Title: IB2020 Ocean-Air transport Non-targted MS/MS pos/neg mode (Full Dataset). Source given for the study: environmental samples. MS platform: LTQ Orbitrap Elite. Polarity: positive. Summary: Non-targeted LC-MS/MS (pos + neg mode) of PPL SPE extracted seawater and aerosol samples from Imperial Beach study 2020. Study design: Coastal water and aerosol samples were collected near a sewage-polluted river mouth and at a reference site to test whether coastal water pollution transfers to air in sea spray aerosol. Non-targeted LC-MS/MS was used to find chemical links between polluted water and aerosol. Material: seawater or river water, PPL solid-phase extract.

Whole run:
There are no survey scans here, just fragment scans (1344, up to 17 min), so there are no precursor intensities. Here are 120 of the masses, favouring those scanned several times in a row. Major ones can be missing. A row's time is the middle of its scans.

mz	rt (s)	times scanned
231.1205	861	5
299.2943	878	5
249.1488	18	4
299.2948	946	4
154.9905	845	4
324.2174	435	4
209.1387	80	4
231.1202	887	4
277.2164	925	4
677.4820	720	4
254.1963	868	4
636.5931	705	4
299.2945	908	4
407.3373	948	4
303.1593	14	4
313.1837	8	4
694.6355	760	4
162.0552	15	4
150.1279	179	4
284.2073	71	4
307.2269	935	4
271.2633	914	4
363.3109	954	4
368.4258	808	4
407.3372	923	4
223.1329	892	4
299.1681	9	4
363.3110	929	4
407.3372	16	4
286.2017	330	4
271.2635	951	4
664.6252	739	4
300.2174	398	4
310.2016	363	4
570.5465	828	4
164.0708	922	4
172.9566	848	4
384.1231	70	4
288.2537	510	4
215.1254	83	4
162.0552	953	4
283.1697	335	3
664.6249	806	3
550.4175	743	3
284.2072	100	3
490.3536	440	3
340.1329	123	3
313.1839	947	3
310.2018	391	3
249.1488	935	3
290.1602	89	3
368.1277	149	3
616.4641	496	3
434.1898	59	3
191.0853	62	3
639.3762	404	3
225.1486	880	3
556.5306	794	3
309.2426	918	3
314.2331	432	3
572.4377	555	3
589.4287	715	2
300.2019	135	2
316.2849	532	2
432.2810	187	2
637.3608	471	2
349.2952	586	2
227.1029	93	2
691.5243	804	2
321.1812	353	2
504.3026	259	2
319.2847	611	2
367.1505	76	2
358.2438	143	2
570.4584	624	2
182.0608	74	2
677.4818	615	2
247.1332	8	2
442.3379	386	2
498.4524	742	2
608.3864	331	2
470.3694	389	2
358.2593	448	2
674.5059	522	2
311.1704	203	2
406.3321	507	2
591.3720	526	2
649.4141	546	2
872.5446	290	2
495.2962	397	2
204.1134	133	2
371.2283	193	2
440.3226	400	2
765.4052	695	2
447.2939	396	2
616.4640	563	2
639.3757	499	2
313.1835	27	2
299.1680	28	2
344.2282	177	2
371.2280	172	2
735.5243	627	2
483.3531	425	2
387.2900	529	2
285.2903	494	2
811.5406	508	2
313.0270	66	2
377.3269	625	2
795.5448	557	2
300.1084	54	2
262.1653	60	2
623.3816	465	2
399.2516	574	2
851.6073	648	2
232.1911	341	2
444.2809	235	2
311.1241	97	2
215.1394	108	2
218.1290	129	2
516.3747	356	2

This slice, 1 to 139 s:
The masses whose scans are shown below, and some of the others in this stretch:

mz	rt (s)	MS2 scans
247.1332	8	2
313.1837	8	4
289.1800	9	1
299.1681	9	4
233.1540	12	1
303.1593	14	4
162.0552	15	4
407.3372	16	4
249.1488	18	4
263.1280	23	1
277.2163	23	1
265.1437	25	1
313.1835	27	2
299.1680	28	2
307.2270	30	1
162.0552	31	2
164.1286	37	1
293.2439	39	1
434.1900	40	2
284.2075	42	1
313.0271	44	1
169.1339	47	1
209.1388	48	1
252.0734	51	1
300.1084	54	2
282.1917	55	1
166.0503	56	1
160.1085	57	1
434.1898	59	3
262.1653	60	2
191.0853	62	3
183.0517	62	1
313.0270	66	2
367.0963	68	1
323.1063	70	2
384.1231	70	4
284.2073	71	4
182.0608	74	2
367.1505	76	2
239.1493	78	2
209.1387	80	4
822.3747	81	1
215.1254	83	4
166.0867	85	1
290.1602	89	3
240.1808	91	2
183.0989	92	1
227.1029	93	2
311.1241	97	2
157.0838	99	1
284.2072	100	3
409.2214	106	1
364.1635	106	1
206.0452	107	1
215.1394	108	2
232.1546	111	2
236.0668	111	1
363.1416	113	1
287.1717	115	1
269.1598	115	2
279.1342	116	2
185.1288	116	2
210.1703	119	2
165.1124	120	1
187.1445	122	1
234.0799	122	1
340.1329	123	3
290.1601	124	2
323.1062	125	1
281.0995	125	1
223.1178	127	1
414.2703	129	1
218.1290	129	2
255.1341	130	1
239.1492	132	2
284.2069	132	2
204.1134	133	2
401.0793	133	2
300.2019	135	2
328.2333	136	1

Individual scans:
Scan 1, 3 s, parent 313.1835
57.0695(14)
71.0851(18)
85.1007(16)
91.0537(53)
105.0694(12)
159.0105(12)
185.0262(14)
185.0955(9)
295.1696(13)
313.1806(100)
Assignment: Ion C17H29O3S+, likely [M+H]+ of C17H28O3S; structure open. Likely class: Benzene and substituted derivatives.
Assigned peaks: 57.0695: C4H9+ | 71.0851: C5H11+ | 85.1007: C6H13+ | 91.0537: C7H7+ | 105.0694: C8H9+ | 159.0105: C6H7O3S+ (loss of C11H22) | 185.0262: C8H9O3S+ (loss of C9H20) | 313.1806: C17H29O3S+ precursor

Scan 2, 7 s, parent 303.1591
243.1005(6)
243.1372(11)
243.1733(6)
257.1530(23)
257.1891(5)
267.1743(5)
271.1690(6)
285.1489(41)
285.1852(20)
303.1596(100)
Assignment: The ion is C18H23O4+.

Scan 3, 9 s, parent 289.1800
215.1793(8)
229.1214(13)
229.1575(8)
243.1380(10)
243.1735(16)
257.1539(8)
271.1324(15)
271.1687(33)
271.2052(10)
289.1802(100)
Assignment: The ion is C18H25O3+.
Assigned peaks: 215.1793: C16H23+ (loss of C2H2O3) | 229.1214: C15H17O2+ (loss of C3H8O) | 229.1575: C16H21O+ (loss of C2H4O2) | 243.1380: C16H19O2+ (loss of C2H6O) | 243.1735: C17H23O+ (loss of CH2O2) | 271.1687: C18H23O2+ (loss of H2O) | 289.1802: C18H25O3+ precursor

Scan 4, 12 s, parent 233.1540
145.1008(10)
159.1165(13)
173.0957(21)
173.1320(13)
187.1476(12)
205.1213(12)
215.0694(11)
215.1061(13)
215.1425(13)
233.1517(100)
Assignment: The ion is C15H21O2+.
Assigned peaks: 145.1008: C11H13+ (loss of C4H8O2) | 159.1165: C12H15+ (loss of C3H6O2) | 173.0957: C12H13O+ (loss of C3H8O) | 173.1320: C13H17+ (loss of C2H4O2) | 187.1476: C14H19+ (loss of CH2O2) | 205.1213: C13H17O2+ (loss of C2H4) | 215.1425: C15H19O+ (loss of H2O) | 233.1517: C15H21O2+ precursor

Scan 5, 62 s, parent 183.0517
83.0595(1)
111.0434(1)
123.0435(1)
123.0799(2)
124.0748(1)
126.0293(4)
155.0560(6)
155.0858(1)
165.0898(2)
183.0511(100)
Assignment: Ion C6H7N4O3+, likely [M+H]+ of C6H6N4O3; structure open.

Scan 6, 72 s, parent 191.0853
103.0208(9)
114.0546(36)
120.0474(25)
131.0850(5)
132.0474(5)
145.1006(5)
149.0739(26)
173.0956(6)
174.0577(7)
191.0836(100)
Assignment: Ion C7H15N2O2S+, likely [M+H]+ of C7H14N2O2S; structure open. Likely class: Carboxylic acids and derivatives.
Structure candidates for C7H14N2O2S [M+H]+, most likely first: S-[2-(3-aminopropanoylamino)ethyl] ethanethioate, CC(=O)SCCNC(=O)CCN 38% | CC(=O)NCCC(=O)SCCN (in silico) 4% | not listed 58%
Assigned peaks: 103.0208: C4H7OS+ (loss of C3H8N2O) | 114.0546: C5H8NO2+ (loss of C2H7NS) | 120.0474: C4H10NOS+ (loss of C3H5NO) | 132.0474: C5H10NOS+ (loss of C2H5NO) | 149.0739: C5H13N2OS+ (loss of C2H2O) | 174.0577: C7H12NO2S+ (loss of NH3) | 191.0836: C7H15N2O2S+ precursor

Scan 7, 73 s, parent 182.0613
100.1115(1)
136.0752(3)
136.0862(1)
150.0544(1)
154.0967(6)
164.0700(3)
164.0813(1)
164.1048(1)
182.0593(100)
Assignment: Small ions: 136.0862 C7H10N3+, 136.0752 C8H10NO+. Commonly read as 136.0752 (tyrosine immonium), though other structures fit.

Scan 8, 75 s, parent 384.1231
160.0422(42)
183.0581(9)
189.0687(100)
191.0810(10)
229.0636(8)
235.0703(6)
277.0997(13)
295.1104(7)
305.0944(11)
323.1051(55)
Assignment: [M+H]+ of C16H21N3O6S; a weak lead is amoxicilloic acid, CC1(C)SC(C(NC(=O)C(N)c2ccc(O)cc2)C(=O)O)NC1C(=O)O or something close to it. Likely class: Carboxylic acids and derivatives.
Assigned peaks: 160.0422: C6H10NO2S+ | 183.0581: C8H11N2OS+ | 191.0810: C10H11N2O2+ (loss of C6H11NO4S) | 229.0636: C9H13N2O3S+ (loss of C7H9NO3) | 235.0703: C11H11N2O4+ (loss of C5H11NO2S) | 277.0997: C14H17N2O2S+ (loss of C2H5NO4) | 295.1104: C14H19N2O3S+ (loss of C2H3NO3) | 305.0944: C15H17N2O3S+ (loss of CH5NO3) | 323.1051: C15H19N2O4S+ (loss of CH3NO2)

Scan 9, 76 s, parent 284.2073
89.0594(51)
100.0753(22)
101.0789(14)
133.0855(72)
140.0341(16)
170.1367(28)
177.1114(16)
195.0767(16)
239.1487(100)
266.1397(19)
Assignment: The ion is C12H30NO6+. This scan alone may not settle the call.
Assigned peaks: 89.0594: C4H9O2+ | 133.0855: C6H13O3+ | 239.1487: C10H23O6+ (loss of C2H7N)

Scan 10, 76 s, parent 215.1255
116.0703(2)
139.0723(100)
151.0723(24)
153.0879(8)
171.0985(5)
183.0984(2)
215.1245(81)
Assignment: [M+H]+ of C7H14N6O2; a weak lead is 2-N,4-N-bis(methoxymethyl)-1,3,5-triazine-2,4,6-triamine, COCNc1nc(N)nc(NCOC)n1 or something close to it.

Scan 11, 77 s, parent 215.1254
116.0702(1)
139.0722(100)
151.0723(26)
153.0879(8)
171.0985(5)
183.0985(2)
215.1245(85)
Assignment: [M+H]+ of C7H14N6O2; a weak lead is 2-N,4-N-bis(methoxymethyl)-1,3,5-triazine-2,4,6-triamine, COCNc1nc(N)nc(NCOC)n1 or something close to it.

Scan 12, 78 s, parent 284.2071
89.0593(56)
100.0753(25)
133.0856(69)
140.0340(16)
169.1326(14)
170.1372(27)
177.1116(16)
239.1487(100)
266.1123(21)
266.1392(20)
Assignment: Best ion formula, uncertain: C12H30NO6+.
Assigned peaks: 89.0593: C4H9O2+ | 100.0753: C5H10NO+ | 133.0856: C6H13O3+ | 239.1487: C10H23O6+ (loss of C2H7N)

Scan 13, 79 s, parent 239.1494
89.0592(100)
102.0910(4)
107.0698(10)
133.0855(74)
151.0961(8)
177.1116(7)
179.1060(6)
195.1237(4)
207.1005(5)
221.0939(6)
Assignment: Candidate ion formulas, none certain: C10H23O6+ 0.70. The first would be C10H22O6 as [M+H]+. If C10H23O6+: assigned product ions: 177.1116 C8H17O4+, 151.0961 C6H15O4+, 133.0855 C6H13O3+, 107.0698 C4H11O3+, 89.0592 C4H9O2+. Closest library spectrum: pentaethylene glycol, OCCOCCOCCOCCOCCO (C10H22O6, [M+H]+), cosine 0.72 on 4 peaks; too weak to name it.

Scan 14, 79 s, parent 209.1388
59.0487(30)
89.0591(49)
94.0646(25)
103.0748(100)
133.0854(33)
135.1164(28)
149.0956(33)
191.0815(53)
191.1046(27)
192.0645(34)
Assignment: Ion C9H21O5+, likely [M+H]+ of C9H20O5; structure open.

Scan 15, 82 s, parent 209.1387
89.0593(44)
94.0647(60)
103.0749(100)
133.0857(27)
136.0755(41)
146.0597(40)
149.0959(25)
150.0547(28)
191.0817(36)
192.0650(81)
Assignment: Best ion formula, uncertain: C9H21O5+.

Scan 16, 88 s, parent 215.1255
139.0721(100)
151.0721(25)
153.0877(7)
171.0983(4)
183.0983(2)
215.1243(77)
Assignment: [M+H]+ of C7H14N6O2; a weak lead is 2-N,4-N-bis(methoxymethyl)-1,3,5-triazine-2,4,6-triamine, COCNc1nc(N)nc(NCOC)n1 or something close to it.

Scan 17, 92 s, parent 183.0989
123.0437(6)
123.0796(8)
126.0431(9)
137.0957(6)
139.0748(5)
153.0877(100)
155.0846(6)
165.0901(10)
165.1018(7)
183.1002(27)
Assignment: Losses from the precursor: CH2O to 153.0877. Small ions: 123.0796 C8H11O+, 123.0437 C7H7O2+.

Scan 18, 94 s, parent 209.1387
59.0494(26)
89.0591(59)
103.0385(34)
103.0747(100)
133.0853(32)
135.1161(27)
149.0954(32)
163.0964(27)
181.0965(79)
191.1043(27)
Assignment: Losses from the precursor: C2H6O to 163.0964. Small ions: 163.0964 C7H15O4+, 149.0954 C10H13O+, 135.1161 C10H15+, 133.0853 C6H13O3+, 103.0747 C5H11O2+, 89.0591 C4H9O2+, 59.0494 C3H7O+. Commonly read as 133.0853 (polyethylene glycol unit), 89.0591 (polyethylene glycol unit), though other structures fit.

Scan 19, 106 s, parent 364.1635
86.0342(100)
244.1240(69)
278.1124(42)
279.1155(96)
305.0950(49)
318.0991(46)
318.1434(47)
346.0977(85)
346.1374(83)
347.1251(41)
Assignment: Unknown.

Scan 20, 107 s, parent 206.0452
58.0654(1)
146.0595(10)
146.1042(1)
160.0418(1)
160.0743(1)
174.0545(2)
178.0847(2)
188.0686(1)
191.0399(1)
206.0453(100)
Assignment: Best ion formula, uncertain: C10H8NO4+.

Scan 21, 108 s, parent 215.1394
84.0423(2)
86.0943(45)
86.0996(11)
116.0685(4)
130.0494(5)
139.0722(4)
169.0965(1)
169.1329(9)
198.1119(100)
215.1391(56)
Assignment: The ion is C10H19N2O3+. This scan alone may not settle the call.
Assigned peaks: 130.0494: C5H8NO3+ (loss of C5H11N) | 169.1329: C9H17N2O+ (loss of CH2O2) | 198.1119: C10H16NO3+ (loss of NH3) | 215.1391: C10H19N2O3+ precursor

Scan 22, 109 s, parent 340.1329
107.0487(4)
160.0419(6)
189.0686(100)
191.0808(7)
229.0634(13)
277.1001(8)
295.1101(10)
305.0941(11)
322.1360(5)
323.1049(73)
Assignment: [M+H]+ of C15H21N3O4S, probably CC1(C)SC(CNC(=O)C(N)c2ccc(O)cc2)NC1C(=O)O.
Structure candidates for C15H21N3O4S [M+H]+, most likely first: CC1(C)SC(CNC(=O)C(N)c2ccc(O)cc2)NC1C(=O)O 72% | not listed 28%
Assigned peaks: 107.0487: C7H7O+ | 160.0419: C6H10NO2S+ (loss of C9H12N2O2) | 189.0686: C7H13N2O2S+ (loss of C8H9NO2) | 191.0808: C10H11N2O2+ (loss of C5H11NO2S) | 229.0634: C9H13N2O3S+ (loss of C6H9NO) | 277.1001: C14H17N2O2S+ (loss of CH5NO2) | 295.1101: C14H19N2O3S+ (loss of CH3NO) | 305.0941: C15H17N2O3S+ (loss of H2O + NH3) | 323.1049: C15H19N2O4S+ (loss of NH3)

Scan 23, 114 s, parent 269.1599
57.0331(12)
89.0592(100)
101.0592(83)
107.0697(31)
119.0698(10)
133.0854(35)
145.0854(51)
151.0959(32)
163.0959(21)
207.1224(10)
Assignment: Candidate ion formulas, none certain: C11H25O7+ 0.81. The first would be C11H24O7 as [M+H]+. If C11H25O7+: peaks explained: 207.1224 C9H19O5+, 163.0959 C7H15O4+, 151.0959 C6H15O4+, 145.0854 C7H13O3+, 133.0854 C6H13O3+, 119.0698 C5H11O3+, 107.0697 C4H11O3+, 101.0592 C5H9O2+, 89.0592 C4H9O2+, 57.0331 C3H5O+.

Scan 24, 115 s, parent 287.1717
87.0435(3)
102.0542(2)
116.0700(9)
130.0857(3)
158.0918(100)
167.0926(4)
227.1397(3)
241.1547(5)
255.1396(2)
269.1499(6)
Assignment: Ion C12H23N4O4+, likely [M+H]+ of C12H22N4O4; structure open. Likely class: Carboxylic acids and derivatives.
Assigned peaks: 116.0700: C5H10NO2+ (loss of C7H13N3O2) | 158.0918: C6H12N3O2+ (loss of C6H11NO2)

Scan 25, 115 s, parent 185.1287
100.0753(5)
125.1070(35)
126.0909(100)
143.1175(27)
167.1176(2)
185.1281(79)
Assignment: The ion is C9H17N2O2+.
Assigned peaks: 100.0753: C5H10NO+ (loss of C4H7NO) | 125.1070: C7H13N2+ (loss of C2H4O2) | 126.0909: C7H12NO+ (loss of C2H5NO) | 143.1175: C7H15N2O+ (loss of C2H2O) | 185.1281: C9H17N2O2+ precursor

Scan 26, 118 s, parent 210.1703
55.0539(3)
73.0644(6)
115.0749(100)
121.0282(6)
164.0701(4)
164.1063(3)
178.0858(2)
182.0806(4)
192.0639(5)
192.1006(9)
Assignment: Best ion formula, uncertain: C9H24NO4+. Another ion of the same compound would help confirm this.
Assigned peaks: 73.0644: C4H9O+ | 115.0749: C6H11O2+

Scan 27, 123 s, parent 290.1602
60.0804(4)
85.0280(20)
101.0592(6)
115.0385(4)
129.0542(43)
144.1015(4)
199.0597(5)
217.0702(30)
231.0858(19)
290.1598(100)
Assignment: acylcarnitine; CAR 6:1;O2; C13H23NO6; [M+H]+.
Assigned peaks: 60.0804: C3H10N+ | 85.0280: C4H5O2+ | 101.0592: C5H9O2+ (loss of C8H15NO4) | 115.0385: C5H7O3+ (loss of C8H17NO3) | 129.0542: C6H9O3+ (loss of C7H15NO3) | 144.1015: C7H14NO2+ (loss of C6H10O4) | 217.0702: C9H13O6+ (loss of C4H11N) | 231.0858: C10H15O6+ (loss of C3H9N) | 290.1598: C13H24NO6+ precursor

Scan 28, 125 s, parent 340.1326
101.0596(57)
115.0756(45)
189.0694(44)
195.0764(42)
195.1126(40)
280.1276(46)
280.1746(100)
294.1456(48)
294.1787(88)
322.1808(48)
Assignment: The ion is C15H22N3O4S+. This scan alone may not settle the call.

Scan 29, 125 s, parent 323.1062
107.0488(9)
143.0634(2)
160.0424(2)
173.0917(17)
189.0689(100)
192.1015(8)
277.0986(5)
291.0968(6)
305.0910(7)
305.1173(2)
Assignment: This mass peaks at the same time as that of scan 22, and together they fit one molecule, C15H21N3O4S, as [M+H]+ there and [M+H-NH3]+ here. That would make the ion C15H19N2O4S+.
Assigned peaks: 107.0488: C7H7O+ | 173.0917: C7H13N2O3+ (loss of C8H6OS) | 189.0689: C7H13N2O2S+ (loss of C8H6O2) | 192.1015: C11H14NO2+ (loss of C4H5NO2S) | 277.0986: C14H17N2O2S+ (loss of CH2O2)

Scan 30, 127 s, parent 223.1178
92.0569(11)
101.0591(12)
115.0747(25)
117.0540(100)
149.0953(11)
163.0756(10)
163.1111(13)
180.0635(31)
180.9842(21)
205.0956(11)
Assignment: Ion C9H19O6+, likely [M+H]+ of C9H18O6; structure open.
Structure candidates for C9H18O6 [M+H]+, most likely first: methyl 2-[2-[2-(2-hydroxyethoxy)ethoxy]ethoxy]acetate, COC(=O)COCCOCCOCCO 8% | 2-[2-(2-hydroxyethoxy)ethoxy]ethyl 2-methoxyacetate, COCC(=O)OCCOCCOCCO 4% | not listed 88%
Assigned peaks: 101.0591: C5H9O2+ (loss of C4H10O4) | 115.0747: C6H11O2+ (loss of C3H8O4) | 117.0540: C5H9O3+ (loss of C4H10O3)

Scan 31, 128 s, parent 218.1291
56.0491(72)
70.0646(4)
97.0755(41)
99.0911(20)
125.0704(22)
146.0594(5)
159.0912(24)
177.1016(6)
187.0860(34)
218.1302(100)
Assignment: Level 3: related to the [M+H]+ ion of Isopyrin, Cc1c(NC(C)C)c(=O)n(-c2ccccc2)n1C, with -C2H4 (-28.0313 Da). 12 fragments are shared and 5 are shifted. Formula C12H15N3O, [M+H]+. The link is tentative.
Assigned peaks: 56.0491: C3H6N+ (loss of C9H10N2O) | 70.0646: C4H8N+ (loss of C8H8N2O) | 97.0755: C5H9N2+ (loss of C7H7NO) | 99.0911: C5H11N2+ (loss of C7H5NO) | 125.0704: C6H9N2O+ (loss of C6H7N) | 146.0594: C9H8NO+ (loss of C3H8N2) | 159.0912: C10H11N2+ (loss of C2H5NO) | 177.1016: C10H13N2O+ (loss of C2H3N) | 187.0860: C11H11N2O+ (loss of CH5N) | 218.1302: C12H16N3O+ precursor

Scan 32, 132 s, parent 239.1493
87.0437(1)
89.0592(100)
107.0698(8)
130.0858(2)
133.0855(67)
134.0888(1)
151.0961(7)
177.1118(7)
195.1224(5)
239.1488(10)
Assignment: The ion is C10H23O6+. Likely class: Organooxygen compounds. May be an in-source fragment.
Assigned peaks: 89.0592: C4H9O2+ (loss of C6H14O4) | 107.0698: C4H11O3+ (loss of C6H12O3) | 133.0855: C6H13O3+ (loss of C4H10O3) | 151.0961: C6H15O4+ (loss of C4H8O2) | 177.1118: C8H17O4+ (loss of C2H6O2) | 195.1224: C8H19O5+ (loss of C2H4O) | 239.1488: C10H23O6+ precursor

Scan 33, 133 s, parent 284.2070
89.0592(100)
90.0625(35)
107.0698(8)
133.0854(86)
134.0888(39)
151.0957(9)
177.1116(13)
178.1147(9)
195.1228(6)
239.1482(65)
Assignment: Ion C12H30NO6+, likely [M+NH4]+ of C12H26O6; structure open.
Structure candidates for C12H26O6 [M+NH4]+, most likely first: 3,6,9,12,15-Pentaoxaheptadecan-1-ol, CCOCCOCCOCCOCCOCCO 51% | not listed 49%
Assigned peaks: 89.0592: C4H9O2+ | 107.0698: C4H11O3+ (loss of C8H19NO3) | 133.0854: C6H13O3+ | 151.0957: C6H15O4+ (loss of C6H15NO2) | 195.1228: C8H19O5+ (loss of C4H11NO) | 239.1482: C10H23O6+ (loss of C2H7N)

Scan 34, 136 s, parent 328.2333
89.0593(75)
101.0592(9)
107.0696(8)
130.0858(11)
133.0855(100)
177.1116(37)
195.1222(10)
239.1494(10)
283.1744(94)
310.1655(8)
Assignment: [M+NH4]+ of C14H30O7; best candidate, uncertain: CCOCCOCCOCCOCCOCCOCCO.
Structure candidates for C14H30O7 [M+NH4]+, most likely first: CCOCCOCCOCCOCCOCCOCCO 59% | not listed 41%
Assigned peaks: 89.0593: C4H9O2+ | 101.0592: C5H9O2+ | 107.0696: C4H11O3+ | 133.0855: C6H13O3+ | 177.1116: C8H17O4+ | 195.1222: C8H19O5+ (loss of C6H15NO2) | 283.1744: C12H27O7+ (loss of C2H7N)

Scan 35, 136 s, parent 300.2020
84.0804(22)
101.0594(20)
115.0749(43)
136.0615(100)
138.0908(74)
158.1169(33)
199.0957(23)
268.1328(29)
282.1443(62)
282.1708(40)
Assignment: Best ion formula, uncertain: C12H30NO7+.

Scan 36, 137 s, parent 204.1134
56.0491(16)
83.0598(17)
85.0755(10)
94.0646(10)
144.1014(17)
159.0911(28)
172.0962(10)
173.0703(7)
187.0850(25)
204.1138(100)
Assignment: [M+H]+ of C11H13N3O; a weak lead is 4-Aminoantipyrine, Cc1c(N)c(=O)n(-c2ccccc2)n1C or something close to it.
Structure candidates for C11H13N3O [M+H]+, most likely first: 4-Aminoantipyrine, Cc1c(N)c(=O)n(-c2ccccc2)n1C 49% | 4-amino-1-methyl-2-phenyl-3H-pyrazole-3-carbaldehyde, CN1C=C(N)C(C=O)N1c1ccccc1 6% | 4-methyl-5-methylimino-2-phenylpyrazolidin-3-one, CN=C1NN(c2ccccc2)C(=O)C1C 4% | not listed 41%
Assigned peaks: 56.0491: C3H6N+ (loss of C8H8N2O) | 83.0598: C4H7N2+ (loss of C7H7NO) | 85.0755: C4H9N2+ (loss of C7H5NO) | 94.0646: C6H8N+ (loss of C5H6N2O) | 159.0911: C10H11N2+ (loss of CH3NO) | 173.0703: C10H9N2O+ (loss of CH5N) | 187.0850: C11H11N2O+ (loss of NH3) | 204.1138: C11H14N3O+ precursor

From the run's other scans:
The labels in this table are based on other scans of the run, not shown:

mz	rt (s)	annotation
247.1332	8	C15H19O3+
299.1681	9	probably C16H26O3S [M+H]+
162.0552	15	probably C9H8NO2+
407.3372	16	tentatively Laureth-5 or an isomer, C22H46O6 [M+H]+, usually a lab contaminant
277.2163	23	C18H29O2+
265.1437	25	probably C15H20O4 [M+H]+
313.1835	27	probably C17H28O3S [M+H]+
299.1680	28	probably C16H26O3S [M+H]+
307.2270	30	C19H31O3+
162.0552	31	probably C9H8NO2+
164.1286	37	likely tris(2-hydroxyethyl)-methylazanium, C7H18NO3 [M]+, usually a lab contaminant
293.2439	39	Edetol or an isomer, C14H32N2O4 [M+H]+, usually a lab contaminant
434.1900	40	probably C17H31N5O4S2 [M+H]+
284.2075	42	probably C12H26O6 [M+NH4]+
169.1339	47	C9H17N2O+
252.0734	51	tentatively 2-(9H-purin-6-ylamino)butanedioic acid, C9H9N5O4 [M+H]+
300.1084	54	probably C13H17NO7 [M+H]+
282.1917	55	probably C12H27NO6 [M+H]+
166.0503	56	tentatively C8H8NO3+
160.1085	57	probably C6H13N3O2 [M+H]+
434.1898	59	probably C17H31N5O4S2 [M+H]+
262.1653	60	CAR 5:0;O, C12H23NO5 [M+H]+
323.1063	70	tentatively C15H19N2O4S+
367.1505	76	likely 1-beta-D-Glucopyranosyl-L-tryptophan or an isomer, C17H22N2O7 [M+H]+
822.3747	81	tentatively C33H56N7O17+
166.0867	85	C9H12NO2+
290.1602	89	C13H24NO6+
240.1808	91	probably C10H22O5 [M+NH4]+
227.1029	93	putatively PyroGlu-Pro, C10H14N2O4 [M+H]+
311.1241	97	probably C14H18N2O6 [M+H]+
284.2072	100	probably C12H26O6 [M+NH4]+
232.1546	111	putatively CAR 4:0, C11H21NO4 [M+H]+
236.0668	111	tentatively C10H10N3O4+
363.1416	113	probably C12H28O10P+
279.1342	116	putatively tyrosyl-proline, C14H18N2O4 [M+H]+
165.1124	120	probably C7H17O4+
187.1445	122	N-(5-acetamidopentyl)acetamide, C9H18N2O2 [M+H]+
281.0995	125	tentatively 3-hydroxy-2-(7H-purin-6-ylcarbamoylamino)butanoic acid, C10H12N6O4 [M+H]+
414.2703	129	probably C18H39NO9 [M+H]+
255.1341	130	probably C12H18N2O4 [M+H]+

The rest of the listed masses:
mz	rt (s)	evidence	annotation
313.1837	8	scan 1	probably C17H28O3S [M+H]+
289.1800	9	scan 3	C18H25O3+
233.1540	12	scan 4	C15H21O2+
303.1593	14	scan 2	probably C18H23O4+
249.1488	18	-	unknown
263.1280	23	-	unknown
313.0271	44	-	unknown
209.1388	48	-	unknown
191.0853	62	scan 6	probably C7H14N2O2S [M+H]+
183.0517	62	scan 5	probably C6H6N4O3 [M+H]+
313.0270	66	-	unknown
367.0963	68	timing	probably [M+H-NH3]+ of the molecule that gives 384.1231 (tentatively amoxicilloic acid or an isomer)
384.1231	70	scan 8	tentatively amoxicilloic acid or an isomer, C16H21N3O6S [M+H]+
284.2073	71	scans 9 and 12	probably C12H30NO6+
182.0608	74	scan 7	unknown
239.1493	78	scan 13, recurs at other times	unknown (perhaps background, or a peak's tail)
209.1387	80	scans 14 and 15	probably C9H20O5 [M+H]+
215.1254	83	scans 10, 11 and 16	tentatively 2-N,4-N-bis(methoxymethyl)-1,3,5-triazine-2,4,6-triamine or an isomer, C7H14N6O2 [M+H]+, usually a lab contaminant
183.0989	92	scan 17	unknown
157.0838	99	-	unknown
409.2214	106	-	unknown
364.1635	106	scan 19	unknown
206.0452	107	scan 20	tentatively C10H8NO4+
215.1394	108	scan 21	probably C10H19N2O3+
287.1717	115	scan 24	probably C12H22N4O4 [M+H]+
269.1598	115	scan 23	unknown
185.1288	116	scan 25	C9H17N2O2+
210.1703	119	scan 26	tentatively C9H24NO4+
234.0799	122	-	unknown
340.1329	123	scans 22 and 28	likely CC1(C)SC(CNC(=O)C(N)c2ccc(O)cc2)NC1C(=O)O, C15H21N3O4S [M+H]+
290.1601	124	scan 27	CAR 6:1;O2, C13H23NO6 [M+H]+
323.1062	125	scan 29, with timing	probably [M+H-NH3]+ of the molecule that gives 340.1329 (likely CC1(C)SC(CNC(=O)C(N)c2ccc(O)cc2)NC1C(=O)O)
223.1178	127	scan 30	probably C9H18O6 [M+H]+
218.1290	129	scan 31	probably C12H15N3O [M+H]+
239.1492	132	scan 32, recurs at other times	C10H23O6+ (perhaps background, or a peak's tail)
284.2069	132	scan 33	probably C12H26O6 [M+NH4]+
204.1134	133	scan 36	tentatively 4-Aminoantipyrine or an isomer, C11H13N3O [M+H]+
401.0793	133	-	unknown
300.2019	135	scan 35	tentatively C12H30NO7+
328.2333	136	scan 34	tentatively CCOCCOCCOCCOCCOCCOCCO, C14H30O7 [M+NH4]+, usually a lab contaminant

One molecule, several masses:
- At 70 s, 2 masses probably come from one molecule, tentatively amoxicilloic acid or an isomer (C16H21N3O6S): 384.1231 [M+H]+ and 367.0963 [M+H-NH3]+.
- At 123 s, 2 masses probably come from one molecule, likely CC1(C)SC(CNC(=O)C(N)c2ccc(O)cc2)NC1C(=O)O (C15H21N3O4S): 340.1329 [M+H]+ and 323.1062 [M+H-NH3]+.